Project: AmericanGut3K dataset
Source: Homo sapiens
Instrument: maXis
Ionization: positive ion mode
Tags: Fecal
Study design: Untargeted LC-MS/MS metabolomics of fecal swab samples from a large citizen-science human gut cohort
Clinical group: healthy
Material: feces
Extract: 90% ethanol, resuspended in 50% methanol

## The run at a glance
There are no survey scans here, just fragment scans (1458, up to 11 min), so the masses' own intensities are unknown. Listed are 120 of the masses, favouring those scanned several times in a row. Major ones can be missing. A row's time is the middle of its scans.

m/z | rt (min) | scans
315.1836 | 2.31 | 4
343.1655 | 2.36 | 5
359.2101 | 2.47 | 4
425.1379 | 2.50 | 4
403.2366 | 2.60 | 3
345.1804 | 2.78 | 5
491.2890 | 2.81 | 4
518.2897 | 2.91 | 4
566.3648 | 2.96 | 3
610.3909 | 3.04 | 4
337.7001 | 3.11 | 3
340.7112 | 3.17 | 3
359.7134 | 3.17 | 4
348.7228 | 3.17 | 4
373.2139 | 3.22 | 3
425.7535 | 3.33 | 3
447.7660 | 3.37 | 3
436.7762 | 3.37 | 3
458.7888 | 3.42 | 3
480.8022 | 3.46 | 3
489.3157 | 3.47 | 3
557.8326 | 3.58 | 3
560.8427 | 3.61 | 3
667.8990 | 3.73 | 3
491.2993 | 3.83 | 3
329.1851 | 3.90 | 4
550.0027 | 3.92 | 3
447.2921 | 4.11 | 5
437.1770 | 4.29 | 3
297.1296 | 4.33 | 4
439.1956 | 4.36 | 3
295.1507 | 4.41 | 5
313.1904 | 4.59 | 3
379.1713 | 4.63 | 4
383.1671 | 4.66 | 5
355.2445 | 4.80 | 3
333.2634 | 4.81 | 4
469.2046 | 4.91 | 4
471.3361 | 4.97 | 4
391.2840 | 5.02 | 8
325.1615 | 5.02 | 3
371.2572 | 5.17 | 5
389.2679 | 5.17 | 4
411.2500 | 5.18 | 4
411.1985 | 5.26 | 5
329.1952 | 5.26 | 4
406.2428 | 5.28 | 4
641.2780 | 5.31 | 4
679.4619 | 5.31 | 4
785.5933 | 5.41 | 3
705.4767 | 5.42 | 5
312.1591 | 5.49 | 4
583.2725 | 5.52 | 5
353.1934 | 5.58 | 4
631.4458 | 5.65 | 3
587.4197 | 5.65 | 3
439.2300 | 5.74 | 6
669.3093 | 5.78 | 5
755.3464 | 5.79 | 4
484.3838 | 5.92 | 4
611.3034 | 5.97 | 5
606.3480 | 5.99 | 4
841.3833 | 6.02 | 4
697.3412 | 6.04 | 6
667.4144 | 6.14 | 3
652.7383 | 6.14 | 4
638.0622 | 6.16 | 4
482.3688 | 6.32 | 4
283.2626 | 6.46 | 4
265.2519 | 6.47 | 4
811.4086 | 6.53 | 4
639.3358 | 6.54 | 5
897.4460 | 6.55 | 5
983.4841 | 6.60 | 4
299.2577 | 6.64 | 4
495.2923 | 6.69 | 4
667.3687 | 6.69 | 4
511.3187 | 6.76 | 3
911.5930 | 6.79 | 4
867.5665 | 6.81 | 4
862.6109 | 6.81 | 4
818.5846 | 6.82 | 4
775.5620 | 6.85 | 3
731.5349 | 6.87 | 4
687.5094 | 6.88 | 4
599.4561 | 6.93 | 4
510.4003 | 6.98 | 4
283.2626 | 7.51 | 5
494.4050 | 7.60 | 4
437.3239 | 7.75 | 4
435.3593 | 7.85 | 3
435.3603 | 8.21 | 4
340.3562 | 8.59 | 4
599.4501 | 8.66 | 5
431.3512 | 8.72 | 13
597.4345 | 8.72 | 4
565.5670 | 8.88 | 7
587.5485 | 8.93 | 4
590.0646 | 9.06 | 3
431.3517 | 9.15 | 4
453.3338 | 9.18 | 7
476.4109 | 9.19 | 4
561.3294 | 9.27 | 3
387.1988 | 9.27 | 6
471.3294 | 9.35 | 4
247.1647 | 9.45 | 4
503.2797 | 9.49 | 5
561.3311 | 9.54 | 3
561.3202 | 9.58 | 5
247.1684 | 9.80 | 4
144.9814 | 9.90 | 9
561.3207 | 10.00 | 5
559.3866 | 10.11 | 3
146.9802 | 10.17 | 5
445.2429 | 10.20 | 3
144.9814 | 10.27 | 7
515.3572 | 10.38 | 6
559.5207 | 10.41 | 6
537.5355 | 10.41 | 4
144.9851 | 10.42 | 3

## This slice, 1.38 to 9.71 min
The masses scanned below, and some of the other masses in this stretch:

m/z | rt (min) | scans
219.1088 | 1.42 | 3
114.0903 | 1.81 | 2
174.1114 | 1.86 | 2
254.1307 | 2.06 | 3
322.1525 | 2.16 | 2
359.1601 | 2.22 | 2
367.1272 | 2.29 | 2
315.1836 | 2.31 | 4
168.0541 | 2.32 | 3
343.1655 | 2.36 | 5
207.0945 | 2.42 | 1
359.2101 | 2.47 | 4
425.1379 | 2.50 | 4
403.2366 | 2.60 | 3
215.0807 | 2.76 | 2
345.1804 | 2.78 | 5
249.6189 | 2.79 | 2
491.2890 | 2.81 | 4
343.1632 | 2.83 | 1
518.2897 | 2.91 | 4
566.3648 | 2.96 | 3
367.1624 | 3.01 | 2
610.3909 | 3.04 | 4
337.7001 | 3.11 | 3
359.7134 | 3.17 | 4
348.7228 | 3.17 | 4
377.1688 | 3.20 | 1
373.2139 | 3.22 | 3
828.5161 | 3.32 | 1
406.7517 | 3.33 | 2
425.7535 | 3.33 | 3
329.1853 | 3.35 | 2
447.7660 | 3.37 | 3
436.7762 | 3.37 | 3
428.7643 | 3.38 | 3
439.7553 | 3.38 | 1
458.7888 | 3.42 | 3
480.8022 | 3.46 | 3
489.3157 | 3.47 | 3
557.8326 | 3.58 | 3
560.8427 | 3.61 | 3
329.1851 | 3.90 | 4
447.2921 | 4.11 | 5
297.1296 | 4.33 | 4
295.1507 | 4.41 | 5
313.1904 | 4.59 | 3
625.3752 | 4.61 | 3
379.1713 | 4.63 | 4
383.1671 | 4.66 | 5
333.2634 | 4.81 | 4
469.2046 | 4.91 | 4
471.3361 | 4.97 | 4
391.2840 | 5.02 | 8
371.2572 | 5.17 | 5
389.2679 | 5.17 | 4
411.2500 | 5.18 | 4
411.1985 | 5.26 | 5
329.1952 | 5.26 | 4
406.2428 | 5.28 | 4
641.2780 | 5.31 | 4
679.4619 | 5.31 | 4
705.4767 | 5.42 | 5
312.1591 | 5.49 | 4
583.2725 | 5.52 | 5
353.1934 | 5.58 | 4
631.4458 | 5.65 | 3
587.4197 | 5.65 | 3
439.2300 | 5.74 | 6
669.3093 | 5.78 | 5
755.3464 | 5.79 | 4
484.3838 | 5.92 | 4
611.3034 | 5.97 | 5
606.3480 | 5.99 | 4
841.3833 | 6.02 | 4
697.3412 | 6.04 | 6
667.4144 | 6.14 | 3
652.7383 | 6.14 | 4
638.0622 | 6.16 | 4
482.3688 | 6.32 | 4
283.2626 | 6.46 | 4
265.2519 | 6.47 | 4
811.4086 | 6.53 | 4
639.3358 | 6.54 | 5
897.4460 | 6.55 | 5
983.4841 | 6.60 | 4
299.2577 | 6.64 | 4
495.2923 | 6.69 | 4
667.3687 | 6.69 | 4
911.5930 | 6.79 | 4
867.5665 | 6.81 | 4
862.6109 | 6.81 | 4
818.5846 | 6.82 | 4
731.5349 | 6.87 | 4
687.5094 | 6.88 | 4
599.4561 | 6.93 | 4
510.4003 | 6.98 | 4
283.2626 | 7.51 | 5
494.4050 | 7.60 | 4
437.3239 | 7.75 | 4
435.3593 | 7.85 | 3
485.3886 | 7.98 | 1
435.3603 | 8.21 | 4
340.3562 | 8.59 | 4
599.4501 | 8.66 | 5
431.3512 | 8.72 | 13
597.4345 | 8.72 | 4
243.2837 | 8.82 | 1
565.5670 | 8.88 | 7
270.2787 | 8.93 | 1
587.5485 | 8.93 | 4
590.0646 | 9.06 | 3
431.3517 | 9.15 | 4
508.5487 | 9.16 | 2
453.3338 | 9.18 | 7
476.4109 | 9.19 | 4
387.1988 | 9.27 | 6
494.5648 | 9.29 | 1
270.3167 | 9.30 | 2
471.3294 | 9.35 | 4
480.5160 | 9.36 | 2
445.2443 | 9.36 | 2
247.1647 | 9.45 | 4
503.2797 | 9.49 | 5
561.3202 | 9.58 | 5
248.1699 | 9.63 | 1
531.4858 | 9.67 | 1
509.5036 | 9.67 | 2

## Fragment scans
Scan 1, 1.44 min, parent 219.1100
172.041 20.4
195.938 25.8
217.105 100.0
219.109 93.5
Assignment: Tentative composition C10H16N2NaO2+. Another ion of the same compound would help confirm this.

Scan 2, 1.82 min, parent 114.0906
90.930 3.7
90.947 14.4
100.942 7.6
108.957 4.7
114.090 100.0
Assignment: Ion formula C6H12NO+; adduct and structure open. A better scan would help confirm this.

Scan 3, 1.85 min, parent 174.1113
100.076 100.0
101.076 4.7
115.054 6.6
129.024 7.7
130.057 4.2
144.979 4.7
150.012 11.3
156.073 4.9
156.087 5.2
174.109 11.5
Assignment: Tentative composition C8H16NO3+. A better scan would help confirm this. (p = 0.66).
Peak assignments:
- 100.076 = C5H10NO+ (loss of C3H6O2)

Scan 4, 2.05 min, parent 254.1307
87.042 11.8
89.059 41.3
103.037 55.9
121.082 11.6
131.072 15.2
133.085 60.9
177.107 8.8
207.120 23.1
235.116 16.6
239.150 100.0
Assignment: Unknown.

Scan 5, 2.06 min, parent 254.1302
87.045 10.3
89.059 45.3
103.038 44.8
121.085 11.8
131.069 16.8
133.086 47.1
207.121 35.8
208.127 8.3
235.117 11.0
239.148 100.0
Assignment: No confident match or formula.

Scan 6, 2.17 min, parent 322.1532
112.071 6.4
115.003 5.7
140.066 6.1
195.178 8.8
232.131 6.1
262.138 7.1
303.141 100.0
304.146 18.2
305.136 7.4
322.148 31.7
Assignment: Tentative composition C19H20N3O2+. A better scan would help confirm this.

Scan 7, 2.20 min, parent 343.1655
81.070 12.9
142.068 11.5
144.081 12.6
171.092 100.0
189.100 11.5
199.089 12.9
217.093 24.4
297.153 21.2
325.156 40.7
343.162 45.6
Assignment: Likely formula C19H22N2O4 ([M+H]+, ion C19H23N2O4+).

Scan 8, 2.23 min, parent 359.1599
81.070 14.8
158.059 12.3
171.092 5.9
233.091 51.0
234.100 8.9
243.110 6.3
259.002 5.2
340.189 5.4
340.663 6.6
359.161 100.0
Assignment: Formula candidates: C19H23N2O5+ 0.43. Small ions: 81.070 C6H9+.

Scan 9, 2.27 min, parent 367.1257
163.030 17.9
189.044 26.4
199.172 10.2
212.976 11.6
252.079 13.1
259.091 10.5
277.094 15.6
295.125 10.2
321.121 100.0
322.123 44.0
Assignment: Formula candidates: C18H18F3N2O3+ 0.32. Mass differences fit CH2O2 to 321.121.

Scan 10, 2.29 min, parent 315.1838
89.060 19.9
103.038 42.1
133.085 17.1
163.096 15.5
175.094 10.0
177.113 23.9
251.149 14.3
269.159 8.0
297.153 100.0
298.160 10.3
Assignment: Reads as magnesium adduct ion (MgC15H31O3S+). (p = 0.50)

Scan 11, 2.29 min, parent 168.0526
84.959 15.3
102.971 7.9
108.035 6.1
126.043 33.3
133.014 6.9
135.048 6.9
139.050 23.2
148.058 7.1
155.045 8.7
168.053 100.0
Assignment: Mass differences fit H2O + NH3 to 133.014. Small ions: 155.045 C6H7N2O3+, 139.050 C6H7N2O2+.

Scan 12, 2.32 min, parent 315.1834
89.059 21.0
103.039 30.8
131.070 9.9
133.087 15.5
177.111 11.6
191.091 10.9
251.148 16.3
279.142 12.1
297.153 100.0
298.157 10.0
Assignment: Reads as magnesium adduct ion (MgC15H31O3S+). (p = 0.50)

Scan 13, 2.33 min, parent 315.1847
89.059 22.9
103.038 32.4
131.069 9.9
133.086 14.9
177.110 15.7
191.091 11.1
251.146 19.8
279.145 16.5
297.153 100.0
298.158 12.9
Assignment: Reads as magnesium adduct ion (MgC15H31O3S+). (p = 0.50)

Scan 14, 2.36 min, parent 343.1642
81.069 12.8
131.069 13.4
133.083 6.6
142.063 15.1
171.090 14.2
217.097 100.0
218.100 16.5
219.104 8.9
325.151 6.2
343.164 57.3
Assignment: Likely formula C19H22N2O4 ([M+H]+, ion C19H23N2O4+). A better scan would help confirm this. (p = 0.77).
Peak assignments:
- 81.069 = C6H9+
- 131.069 = C6H11O3+
- 217.097 = C12H13N2O2+ (loss of C7H10O2)
- 343.164 = C19H23N2O4+ (precursor)
Ranked candidates for C19H22N2O4 [M+H]+:
- Cc1cc(CO)c2cccc(NC(=O)C3CCCCC3C(=O)O)c2n1: 0.16
- Cc1c(NC(=O)C2CC=CCC2C(=O)O)cccc1N1CCCC1=O: 0.06
- none of these: 0.78

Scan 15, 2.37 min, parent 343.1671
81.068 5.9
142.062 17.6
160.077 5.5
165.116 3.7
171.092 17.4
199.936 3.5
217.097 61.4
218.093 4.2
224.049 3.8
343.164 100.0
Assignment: Likely formula C19H22N2O4 ([M+H]+, ion C19H23N2O4+). A better scan would help confirm this. (p = 0.71).
Peak assignments:
- 171.092 = C11H11N2+ (loss of C8H12O4)
- 217.097 = C12H13N2O2+ (loss of C7H10O2)
- 343.164 = C19H23N2O4+ (precursor)
Ranked candidates for C19H22N2O4 [M+H]+:
- Cc1cc(CO)c2cccc(NC(=O)C3CCCCC3C(=O)O)c2n1: 0.14
- Cc1c(NC(=O)C2CC=CCC2C(=O)O)cccc1N1CCCC1=O: 0.05
- none of these: 0.81

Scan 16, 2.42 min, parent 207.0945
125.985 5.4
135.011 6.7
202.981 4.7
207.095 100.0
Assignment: Tentative composition C11H15N2S+.

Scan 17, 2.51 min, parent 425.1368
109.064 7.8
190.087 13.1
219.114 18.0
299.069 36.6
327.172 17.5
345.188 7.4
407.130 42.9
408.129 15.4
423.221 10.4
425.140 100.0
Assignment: No confident match or formula.

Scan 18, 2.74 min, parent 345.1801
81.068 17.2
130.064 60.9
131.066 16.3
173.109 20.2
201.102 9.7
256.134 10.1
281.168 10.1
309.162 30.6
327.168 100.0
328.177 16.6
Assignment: Likely formula C19H24N2O4 ([M+H]+, ion C19H25N2O4+). (p = 0.84).
Peak assignments:
- 130.064 = C9H8N+
- 201.102 = C12H13N2O+ (loss of C7H12O3)
- 256.134 = C16H18NO2+ (loss of C3H7NO2)
- 327.168 = C19H23N2O3+ (loss of H2O)
- 328.177 = C19H24N2O3+•

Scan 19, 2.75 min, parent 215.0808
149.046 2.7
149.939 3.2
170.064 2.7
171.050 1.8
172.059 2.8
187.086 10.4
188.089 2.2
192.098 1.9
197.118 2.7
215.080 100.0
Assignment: Tentative composition C12H11N2O2+. A better scan would help confirm this.

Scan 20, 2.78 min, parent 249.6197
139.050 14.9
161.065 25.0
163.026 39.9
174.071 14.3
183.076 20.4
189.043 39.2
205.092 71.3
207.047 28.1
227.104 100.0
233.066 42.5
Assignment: No confident match or formula.

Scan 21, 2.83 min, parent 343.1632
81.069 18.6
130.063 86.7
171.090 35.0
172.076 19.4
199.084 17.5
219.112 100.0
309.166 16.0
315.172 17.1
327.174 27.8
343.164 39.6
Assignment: Tentative composition C17H24N2NaO4+. Another ion of the same compound would help confirm this. (p = 0.54).
Peak assignments:
- 81.069 = C6H9+
- 130.063 = C7H9NNa+
- 171.090 = C11H11N2+ (loss of C6H13NaO4)
- 172.076 = C11H10NO+ (loss of C6H14NNaO3)
- 199.084 = C10H12N2NaO+ (loss of C7H12O3)
- 219.112 = C12H15N2O2+ (loss of C5H9NaO2)
- 343.164 = C17H24N2NaO4+ (precursor)

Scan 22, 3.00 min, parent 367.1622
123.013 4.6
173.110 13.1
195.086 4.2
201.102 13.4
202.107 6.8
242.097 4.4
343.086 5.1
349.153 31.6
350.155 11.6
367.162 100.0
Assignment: Likely formula C19H24N2O4 ([M+Na]+, ion C19H24N2NaO4+). Another ion of the same compound would help confirm this. (p = 0.79).
Peak assignments:
- 201.102 = C12H13N2O+ (loss of C7H11NaO3)
- 202.107 = C9H16NO4+ (loss of C10H8NNa)
- 242.097 = C18H12N+
- 349.153 = C19H22N2NaO3+ (loss of H2O)
- 367.162 = C19H24N2NaO4+ (precursor)

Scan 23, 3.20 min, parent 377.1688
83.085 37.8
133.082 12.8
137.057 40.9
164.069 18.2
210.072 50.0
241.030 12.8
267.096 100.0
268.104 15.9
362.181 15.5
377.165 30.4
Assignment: Small ions: 83.085 C6H11+.

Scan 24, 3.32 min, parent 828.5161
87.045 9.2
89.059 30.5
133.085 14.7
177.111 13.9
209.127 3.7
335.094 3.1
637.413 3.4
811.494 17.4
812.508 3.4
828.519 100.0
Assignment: [M+NH4]+ of C36H74O19, probably OCCOCCOCCOCCOCCOCCOCCOCCOCCOCCOCCOCCOCCOCCOCCOCCOCCOCCO. (p = 0.71). Likely class: Organooxygen compounds.
Peak assignments:
- 87.045 = C4H7O2+
- 89.059 = C4H9O2+ from *CCOCCO
- 133.085 = C6H13O3+ from *CCOCCOCCO
- 828.519 = C36H78NO19+ (precursor)
Ranked candidates for C36H74O19 [M+NH4]+:
- OCCOCCOCCOCCOCCOCCOCCOCCOCCOCCOCCOCCOCCOCCOCCOCCOCCOCCO: 0.71
- none of these: 0.29

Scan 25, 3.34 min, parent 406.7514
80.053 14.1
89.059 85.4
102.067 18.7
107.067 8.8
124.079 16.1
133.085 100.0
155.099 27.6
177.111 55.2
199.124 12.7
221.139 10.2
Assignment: Small ions: 89.059 C4H9O2+. Commonly read as 89.059 (polyethylene glycol unit), though other structures fit.

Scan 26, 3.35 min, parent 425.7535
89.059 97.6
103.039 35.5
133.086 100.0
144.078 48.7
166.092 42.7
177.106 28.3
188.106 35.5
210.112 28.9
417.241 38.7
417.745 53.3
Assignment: Small ions: 133.086 C6H13O3+, 103.039 C4H7O3+, 89.059 C4H9O2+. Commonly read as 133.086 (polyethylene glycol unit), 89.059 (polyethylene glycol unit), though other structures fit.

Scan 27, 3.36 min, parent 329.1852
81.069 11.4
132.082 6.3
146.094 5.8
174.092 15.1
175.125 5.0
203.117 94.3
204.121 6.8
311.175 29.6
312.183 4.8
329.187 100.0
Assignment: [M+H]+ of C19H24N2O3; best candidate, uncertain: O=C(C1CCC(O)CC1)N1CC(=O)N2CCc3ccccc3C2C1. (p = 0.65). Likely class: Tetrahydroisoquinolines.
Peak assignments:
- 81.069 = C6H9+
- 174.092 = C11H12NO+ (loss of C8H13NO2)
- 203.117 = C12H15N2O+ (loss of C7H10O2)
- 311.175 = C19H23N2O2+ (loss of H2O)
- 329.187 = C19H25N2O3+ (precursor)
Ranked candidates for C19H24N2O3 [M+H]+:
- O=C(C1CCC(O)CC1)N1CC(=O)N2CCc3ccccc3C2C1: 0.65
- none of these: 0.35

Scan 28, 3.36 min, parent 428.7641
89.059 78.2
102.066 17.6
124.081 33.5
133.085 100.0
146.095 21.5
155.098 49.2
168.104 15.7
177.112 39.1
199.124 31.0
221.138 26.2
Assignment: Small ions: 102.066 C3H8N3O+, 89.059 C4H9O2+. Commonly read as 89.059 (polyethylene glycol unit), though other structures fit.

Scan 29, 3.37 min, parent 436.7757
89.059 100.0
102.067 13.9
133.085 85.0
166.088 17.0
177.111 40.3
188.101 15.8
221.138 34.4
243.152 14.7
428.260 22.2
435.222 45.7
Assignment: Small ions: 89.059 C4H9O2+. Commonly read as 89.059 (polyethylene glycol unit), though other structures fit.

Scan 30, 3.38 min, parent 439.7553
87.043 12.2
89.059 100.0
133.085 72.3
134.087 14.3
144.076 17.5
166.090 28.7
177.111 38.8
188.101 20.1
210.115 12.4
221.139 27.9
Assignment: Small ions: 144.076 C5H10N3O2+, 89.059 C4H9O2+, 87.043 C4H7O2+. Commonly read as 89.059 (polyethylene glycol unit), though other structures fit.

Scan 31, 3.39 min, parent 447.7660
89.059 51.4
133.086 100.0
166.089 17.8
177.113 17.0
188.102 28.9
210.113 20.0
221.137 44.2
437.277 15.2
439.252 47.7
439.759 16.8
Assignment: Small ions: 89.059 C4H9O2+. Commonly read as 89.059 (polyethylene glycol unit), though other structures fit.

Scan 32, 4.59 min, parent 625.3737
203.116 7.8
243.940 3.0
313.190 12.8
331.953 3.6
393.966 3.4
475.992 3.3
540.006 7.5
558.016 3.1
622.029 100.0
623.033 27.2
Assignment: Tentative composition C38H49N4O4+. Another ion of the same compound would help confirm this. Much of the strong signal is not assigned to this ion.

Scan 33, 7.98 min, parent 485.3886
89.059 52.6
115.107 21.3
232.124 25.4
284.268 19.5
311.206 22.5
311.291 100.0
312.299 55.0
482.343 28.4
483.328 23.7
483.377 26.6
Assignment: Small ions: 89.059 C4H9O2+. Commonly read as 89.059 (polyethylene glycol unit), though other structures fit.

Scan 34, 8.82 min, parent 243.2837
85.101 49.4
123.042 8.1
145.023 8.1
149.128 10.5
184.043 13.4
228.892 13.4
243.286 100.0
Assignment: No confident match or formula.

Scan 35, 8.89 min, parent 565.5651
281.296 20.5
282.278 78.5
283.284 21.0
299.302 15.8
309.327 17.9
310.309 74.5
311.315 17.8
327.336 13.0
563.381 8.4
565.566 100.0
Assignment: [M+H]+ of C36H72N2O2; probably N-[2-(hexadecanoylamino)ethyl]octadecanamide, CCCCCCCCCCCCCCCCCC(=O)NCCNC(=O)CCCCCCCCCCCCCCC or a near isomer. A better scan would help confirm this. (p = 0.74).
Peak assignments:
- 282.278 = C18H36NO+
- 309.327 = C20H41N2+
- 310.309 = C20H40NO+
- 327.336 = C20H43N2O+
- 565.566 = C36H73N2O2+ (precursor)

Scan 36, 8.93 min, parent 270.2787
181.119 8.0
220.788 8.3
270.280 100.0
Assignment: Tentative composition C17H36NO+. A better scan would help confirm this.

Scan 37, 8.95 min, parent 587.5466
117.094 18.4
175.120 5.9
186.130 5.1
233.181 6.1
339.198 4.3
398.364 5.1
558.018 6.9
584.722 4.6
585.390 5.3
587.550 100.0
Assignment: Appears at about the same time as scan 35, and the two masses fit one molecule, C36H72N2O2, as [M+H]+ there and [M+Na]+ here. So this ion is probably C36H72N2NaO2+.

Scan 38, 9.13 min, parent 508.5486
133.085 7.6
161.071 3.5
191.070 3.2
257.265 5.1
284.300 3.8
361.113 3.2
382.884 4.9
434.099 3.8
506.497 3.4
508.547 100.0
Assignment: Tentative composition C34H70NO+. A better scan would help confirm this.

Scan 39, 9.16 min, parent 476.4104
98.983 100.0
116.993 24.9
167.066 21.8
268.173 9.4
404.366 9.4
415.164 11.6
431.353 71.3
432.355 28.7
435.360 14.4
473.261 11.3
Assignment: Tentative composition C30H54NO3+. Much of the strong signal is not assigned to this ion.

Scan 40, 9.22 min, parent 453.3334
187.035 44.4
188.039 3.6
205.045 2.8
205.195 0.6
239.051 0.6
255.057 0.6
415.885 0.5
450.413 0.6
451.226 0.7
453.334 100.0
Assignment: Tentative composition C28H46NaO3+. (p = 0.58).
Peak assignments:
- 187.035 = C9H8NaO3+
- 453.334 = C28H46NaO3+ (precursor)
Ranked candidates for C28H46O3 [M+Na]+:
- Cc1c(O)cc2c(c1C=O)OC(C)(CCCC(C)CCCC(C)CCCC(C)C)CC2: 0.11
- Cc1cc(O)c(C=O)c2c1OC(C)(CCCC(C)CCCC(C)CCCC(C)C)CC2: 0.10
- CC(=O)c1c(O)ccc2c1OC(C)(CCCC(C)CCCC(C)CCCC(C)C)CC2: 0.06
- CC(=O)c1cc2c(cc1O)OC(C)(CCCC(C)CCCC(C)CCCC(C)C)CC2: 0.04
- none of these: 0.69

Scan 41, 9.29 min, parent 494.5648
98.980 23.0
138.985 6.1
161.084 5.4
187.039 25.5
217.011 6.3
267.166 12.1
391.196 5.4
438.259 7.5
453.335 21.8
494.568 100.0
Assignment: Tentative composition C34H72N+.

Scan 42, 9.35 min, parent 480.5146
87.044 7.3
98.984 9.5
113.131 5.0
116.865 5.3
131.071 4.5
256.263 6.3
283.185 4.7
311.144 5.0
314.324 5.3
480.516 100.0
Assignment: Tentative composition C32H66NO+. A better scan would help confirm this.

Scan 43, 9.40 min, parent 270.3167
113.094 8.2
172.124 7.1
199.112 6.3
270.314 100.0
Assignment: Tentative composition C18H40N+. A better scan would help confirm this.

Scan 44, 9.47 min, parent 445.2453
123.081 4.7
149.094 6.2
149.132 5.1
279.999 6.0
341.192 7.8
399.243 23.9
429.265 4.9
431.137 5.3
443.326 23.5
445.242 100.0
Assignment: Small ions: 149.132 C11H17+, 123.081 C8H11O+.

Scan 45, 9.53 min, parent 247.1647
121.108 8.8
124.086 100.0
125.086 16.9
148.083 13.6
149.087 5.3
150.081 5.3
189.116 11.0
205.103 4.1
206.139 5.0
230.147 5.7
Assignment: Tentative composition C12H19N6+. A better scan would help confirm this. (p = 0.86).
Peak assignments:
- 124.086 = C6H10N3+ (loss of C6H9N3)
- 206.139 = C10H16N5+ (loss of C2H3N)

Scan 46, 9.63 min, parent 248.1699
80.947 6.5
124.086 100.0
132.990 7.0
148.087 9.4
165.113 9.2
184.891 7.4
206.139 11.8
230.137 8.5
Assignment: Tentative composition C12H19N6+. What was isolated is the M+1 isotope of that ion. (p = 0.88)

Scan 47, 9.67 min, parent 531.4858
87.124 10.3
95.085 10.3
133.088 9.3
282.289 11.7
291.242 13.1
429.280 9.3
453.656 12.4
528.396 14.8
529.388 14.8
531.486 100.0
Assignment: Tentative composition C32H64N2NaO2+. Another ion of the same compound would help confirm this.

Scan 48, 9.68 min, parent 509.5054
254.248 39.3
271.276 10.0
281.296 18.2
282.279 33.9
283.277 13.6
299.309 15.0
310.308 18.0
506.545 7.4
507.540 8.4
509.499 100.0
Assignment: Tentative composition C32H65N2O2+. A better scan would help confirm this.

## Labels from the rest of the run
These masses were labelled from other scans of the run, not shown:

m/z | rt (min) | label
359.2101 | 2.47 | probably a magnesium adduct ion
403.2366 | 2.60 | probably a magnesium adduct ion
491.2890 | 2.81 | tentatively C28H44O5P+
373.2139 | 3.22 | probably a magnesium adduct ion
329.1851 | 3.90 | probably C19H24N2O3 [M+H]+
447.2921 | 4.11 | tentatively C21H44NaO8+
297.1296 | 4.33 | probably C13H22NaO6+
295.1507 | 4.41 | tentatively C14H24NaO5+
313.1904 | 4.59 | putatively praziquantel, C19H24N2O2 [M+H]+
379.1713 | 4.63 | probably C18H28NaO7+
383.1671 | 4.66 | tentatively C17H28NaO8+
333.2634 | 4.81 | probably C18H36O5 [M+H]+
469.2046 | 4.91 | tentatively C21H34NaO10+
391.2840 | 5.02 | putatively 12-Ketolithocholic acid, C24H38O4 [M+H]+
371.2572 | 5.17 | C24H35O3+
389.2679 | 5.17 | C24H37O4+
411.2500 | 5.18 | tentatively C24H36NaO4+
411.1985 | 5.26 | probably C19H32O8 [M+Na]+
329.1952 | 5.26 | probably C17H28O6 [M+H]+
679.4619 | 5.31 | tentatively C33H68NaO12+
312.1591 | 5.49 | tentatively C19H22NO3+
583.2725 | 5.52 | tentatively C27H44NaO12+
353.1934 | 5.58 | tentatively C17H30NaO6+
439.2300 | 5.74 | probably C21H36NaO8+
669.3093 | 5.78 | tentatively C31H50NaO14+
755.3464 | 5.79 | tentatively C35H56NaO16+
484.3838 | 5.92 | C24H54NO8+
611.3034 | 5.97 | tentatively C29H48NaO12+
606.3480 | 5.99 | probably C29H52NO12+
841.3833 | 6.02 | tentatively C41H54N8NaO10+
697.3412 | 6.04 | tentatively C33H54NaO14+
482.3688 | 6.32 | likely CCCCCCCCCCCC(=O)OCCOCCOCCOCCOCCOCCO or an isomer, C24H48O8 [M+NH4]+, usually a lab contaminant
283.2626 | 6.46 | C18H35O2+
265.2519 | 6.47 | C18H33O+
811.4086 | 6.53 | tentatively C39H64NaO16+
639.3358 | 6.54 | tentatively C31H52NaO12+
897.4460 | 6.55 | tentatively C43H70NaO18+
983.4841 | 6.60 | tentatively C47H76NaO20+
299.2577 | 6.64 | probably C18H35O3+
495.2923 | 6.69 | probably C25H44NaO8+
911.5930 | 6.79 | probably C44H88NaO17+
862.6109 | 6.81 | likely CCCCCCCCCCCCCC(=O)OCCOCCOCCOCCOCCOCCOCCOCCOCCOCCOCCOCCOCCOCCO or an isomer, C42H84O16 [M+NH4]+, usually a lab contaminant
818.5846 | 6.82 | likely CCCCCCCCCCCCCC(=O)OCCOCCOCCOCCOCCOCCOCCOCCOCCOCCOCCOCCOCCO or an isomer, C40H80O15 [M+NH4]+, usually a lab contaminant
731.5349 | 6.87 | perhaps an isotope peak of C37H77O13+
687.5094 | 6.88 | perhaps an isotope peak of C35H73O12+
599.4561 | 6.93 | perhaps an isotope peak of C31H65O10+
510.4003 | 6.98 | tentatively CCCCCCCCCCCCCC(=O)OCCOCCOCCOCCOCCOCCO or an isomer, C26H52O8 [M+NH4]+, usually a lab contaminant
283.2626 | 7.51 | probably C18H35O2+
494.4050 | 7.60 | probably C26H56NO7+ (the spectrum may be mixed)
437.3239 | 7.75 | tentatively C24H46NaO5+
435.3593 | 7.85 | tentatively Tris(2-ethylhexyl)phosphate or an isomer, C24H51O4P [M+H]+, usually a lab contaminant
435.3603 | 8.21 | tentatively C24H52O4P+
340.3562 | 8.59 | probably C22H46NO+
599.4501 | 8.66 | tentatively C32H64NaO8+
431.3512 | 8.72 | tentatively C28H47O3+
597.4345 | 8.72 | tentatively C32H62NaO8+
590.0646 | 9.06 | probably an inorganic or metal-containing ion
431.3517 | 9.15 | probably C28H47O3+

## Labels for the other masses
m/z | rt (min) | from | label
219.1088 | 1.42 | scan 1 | tentatively C10H16N2NaO2+
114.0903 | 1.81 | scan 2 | probably C6H12NO+
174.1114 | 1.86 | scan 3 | tentatively C8H16NO3+
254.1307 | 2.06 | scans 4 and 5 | unknown
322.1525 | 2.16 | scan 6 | tentatively C19H20N3O2+
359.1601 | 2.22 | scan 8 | unknown
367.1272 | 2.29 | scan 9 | unknown
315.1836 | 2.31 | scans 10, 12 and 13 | probably a magnesium adduct ion
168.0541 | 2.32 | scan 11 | unknown
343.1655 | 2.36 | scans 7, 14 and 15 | probably C19H22N2O4 [M+H]+
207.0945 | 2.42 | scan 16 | tentatively C11H15N2S+
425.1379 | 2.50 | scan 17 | unknown
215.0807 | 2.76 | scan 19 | tentatively C12H11N2O2+
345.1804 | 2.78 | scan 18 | probably C19H24N2O4 [M+H]+
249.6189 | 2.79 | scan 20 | unknown
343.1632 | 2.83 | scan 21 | tentatively C17H24N2NaO4+
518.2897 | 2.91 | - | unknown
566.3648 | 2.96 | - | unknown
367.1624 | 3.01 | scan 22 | probably C19H24N2O4 [M+Na]+
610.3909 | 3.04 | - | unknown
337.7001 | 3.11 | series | likely a PEG-type polymer or detergent, one of a series 44.026 Da apart in neutral mass
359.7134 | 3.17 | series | likely a PEG-type polymer or detergent, one of a series 44.026 Da apart in neutral mass
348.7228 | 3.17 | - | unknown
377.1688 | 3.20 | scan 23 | unknown
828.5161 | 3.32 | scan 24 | likely OCCOCCOCCOCCOCCOCCOCCOCCOCCOCCOCCOCCOCCOCCOCCOCCOCCOCCO, C36H74O19 [M+NH4]+, usually a lab contaminant
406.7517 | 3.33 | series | likely a PEG-type polymer or detergent, one of a series 44.026 Da apart in neutral mass
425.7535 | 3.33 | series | likely a PEG-type polymer or detergent, one of a series 44.026 Da apart in neutral mass
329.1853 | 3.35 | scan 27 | tentatively O=C(C1CCC(O)CC1)N1CC(=O)N2CCc3ccccc3C2C1, C19H24N2O3 [M+H]+
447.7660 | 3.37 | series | likely a PEG-type polymer or detergent, one of a series 44.026 Da apart in neutral mass
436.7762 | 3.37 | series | likely a PEG-type polymer or detergent, one of a series 44.026 Da apart in neutral mass
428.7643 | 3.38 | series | likely a PEG-type polymer or detergent, one of a series 44.026 Da apart in neutral mass
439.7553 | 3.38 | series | likely a PEG-type polymer or detergent, one of a series 44.026 Da apart in neutral mass
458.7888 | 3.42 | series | likely a PEG-type polymer or detergent, one of a series 44.026 Da apart in neutral mass
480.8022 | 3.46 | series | likely a PEG-type polymer or detergent, one of a series 44.026 Da apart in neutral mass
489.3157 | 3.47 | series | likely a PEG-type polymer or detergent, one of a series 44.026 Da apart in neutral mass
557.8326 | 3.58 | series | likely a PEG-type polymer or detergent, one of a series 44.026 Da apart in neutral mass
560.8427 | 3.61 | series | likely a PEG-type polymer or detergent, one of a series 44.026 Da apart in neutral mass
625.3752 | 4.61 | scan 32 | tentatively C38H49N4O4+ (the spectrum may be mixed)
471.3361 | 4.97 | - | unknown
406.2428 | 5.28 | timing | probably [M+NH4]+ of the molecule that gives 411.1985 (C19H32O8)
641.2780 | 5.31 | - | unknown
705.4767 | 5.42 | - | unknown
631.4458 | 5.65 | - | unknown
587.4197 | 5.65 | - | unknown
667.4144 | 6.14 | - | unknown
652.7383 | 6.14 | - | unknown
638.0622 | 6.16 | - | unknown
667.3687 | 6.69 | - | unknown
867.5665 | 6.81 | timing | probably [M+Na]+ of the molecule that gives 862.6109 (C42H84O16), usually a lab contaminant
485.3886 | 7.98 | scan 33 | unknown
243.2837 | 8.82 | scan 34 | unknown
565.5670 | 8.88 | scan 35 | likely N-[2-(hexadecanoylamino)ethyl]octadecanamide or an isomer, C36H72N2O2 [M+H]+, usually a lab contaminant
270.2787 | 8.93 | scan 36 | tentatively C17H36NO+
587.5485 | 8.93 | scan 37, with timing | probably [M+Na]+ of the molecule that gives 565.5670 (likely N-[2-(hexadecanoylamino)ethyl]octadecanamide or an isomer), usually a lab contaminant
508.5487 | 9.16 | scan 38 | tentatively C34H70NO+
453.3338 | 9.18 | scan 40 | tentatively C28H46NaO3+
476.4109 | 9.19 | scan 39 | tentatively C30H54NO3+ (the spectrum may be mixed)
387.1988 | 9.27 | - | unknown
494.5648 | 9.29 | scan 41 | tentatively C34H72N+
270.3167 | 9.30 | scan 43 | tentatively C18H40N+
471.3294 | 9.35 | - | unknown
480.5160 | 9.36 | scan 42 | tentatively C32H66NO+
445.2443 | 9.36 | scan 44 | unknown
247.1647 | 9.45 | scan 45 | tentatively C12H19N6+
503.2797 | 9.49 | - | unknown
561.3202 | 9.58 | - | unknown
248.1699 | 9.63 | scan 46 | perhaps an isotope peak of C12H19N6+
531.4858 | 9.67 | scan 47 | tentatively C32H64N2NaO2+
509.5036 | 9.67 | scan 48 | tentatively C32H65N2O2+

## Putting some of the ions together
- At 5.26 min, 2 masses probably come from one molecule, C19H32O8: 411.1985 [M+Na]+ and 406.2428 [M+NH4]+.
- At 6.81 min, 2 masses probably come from one molecule, likely CCCCCCCCCCCCCC(=O)OCCOCCOCCOCCOCCOCCOCCOCCOCCOCCOCCOCCOCCOCCO or an isomer (C42H84O16), usually a lab contaminant: 862.6109 [M+NH4]+ and 867.5665 [M+Na]+.
- At 8.88 min, 2 masses probably come from one molecule, likely N-[2-(hexadecanoylamino)ethyl]octadecanamide or an isomer (C36H72N2O2), usually a lab contaminant: 565.5670 [M+H]+ and 587.5485 [M+Na]+.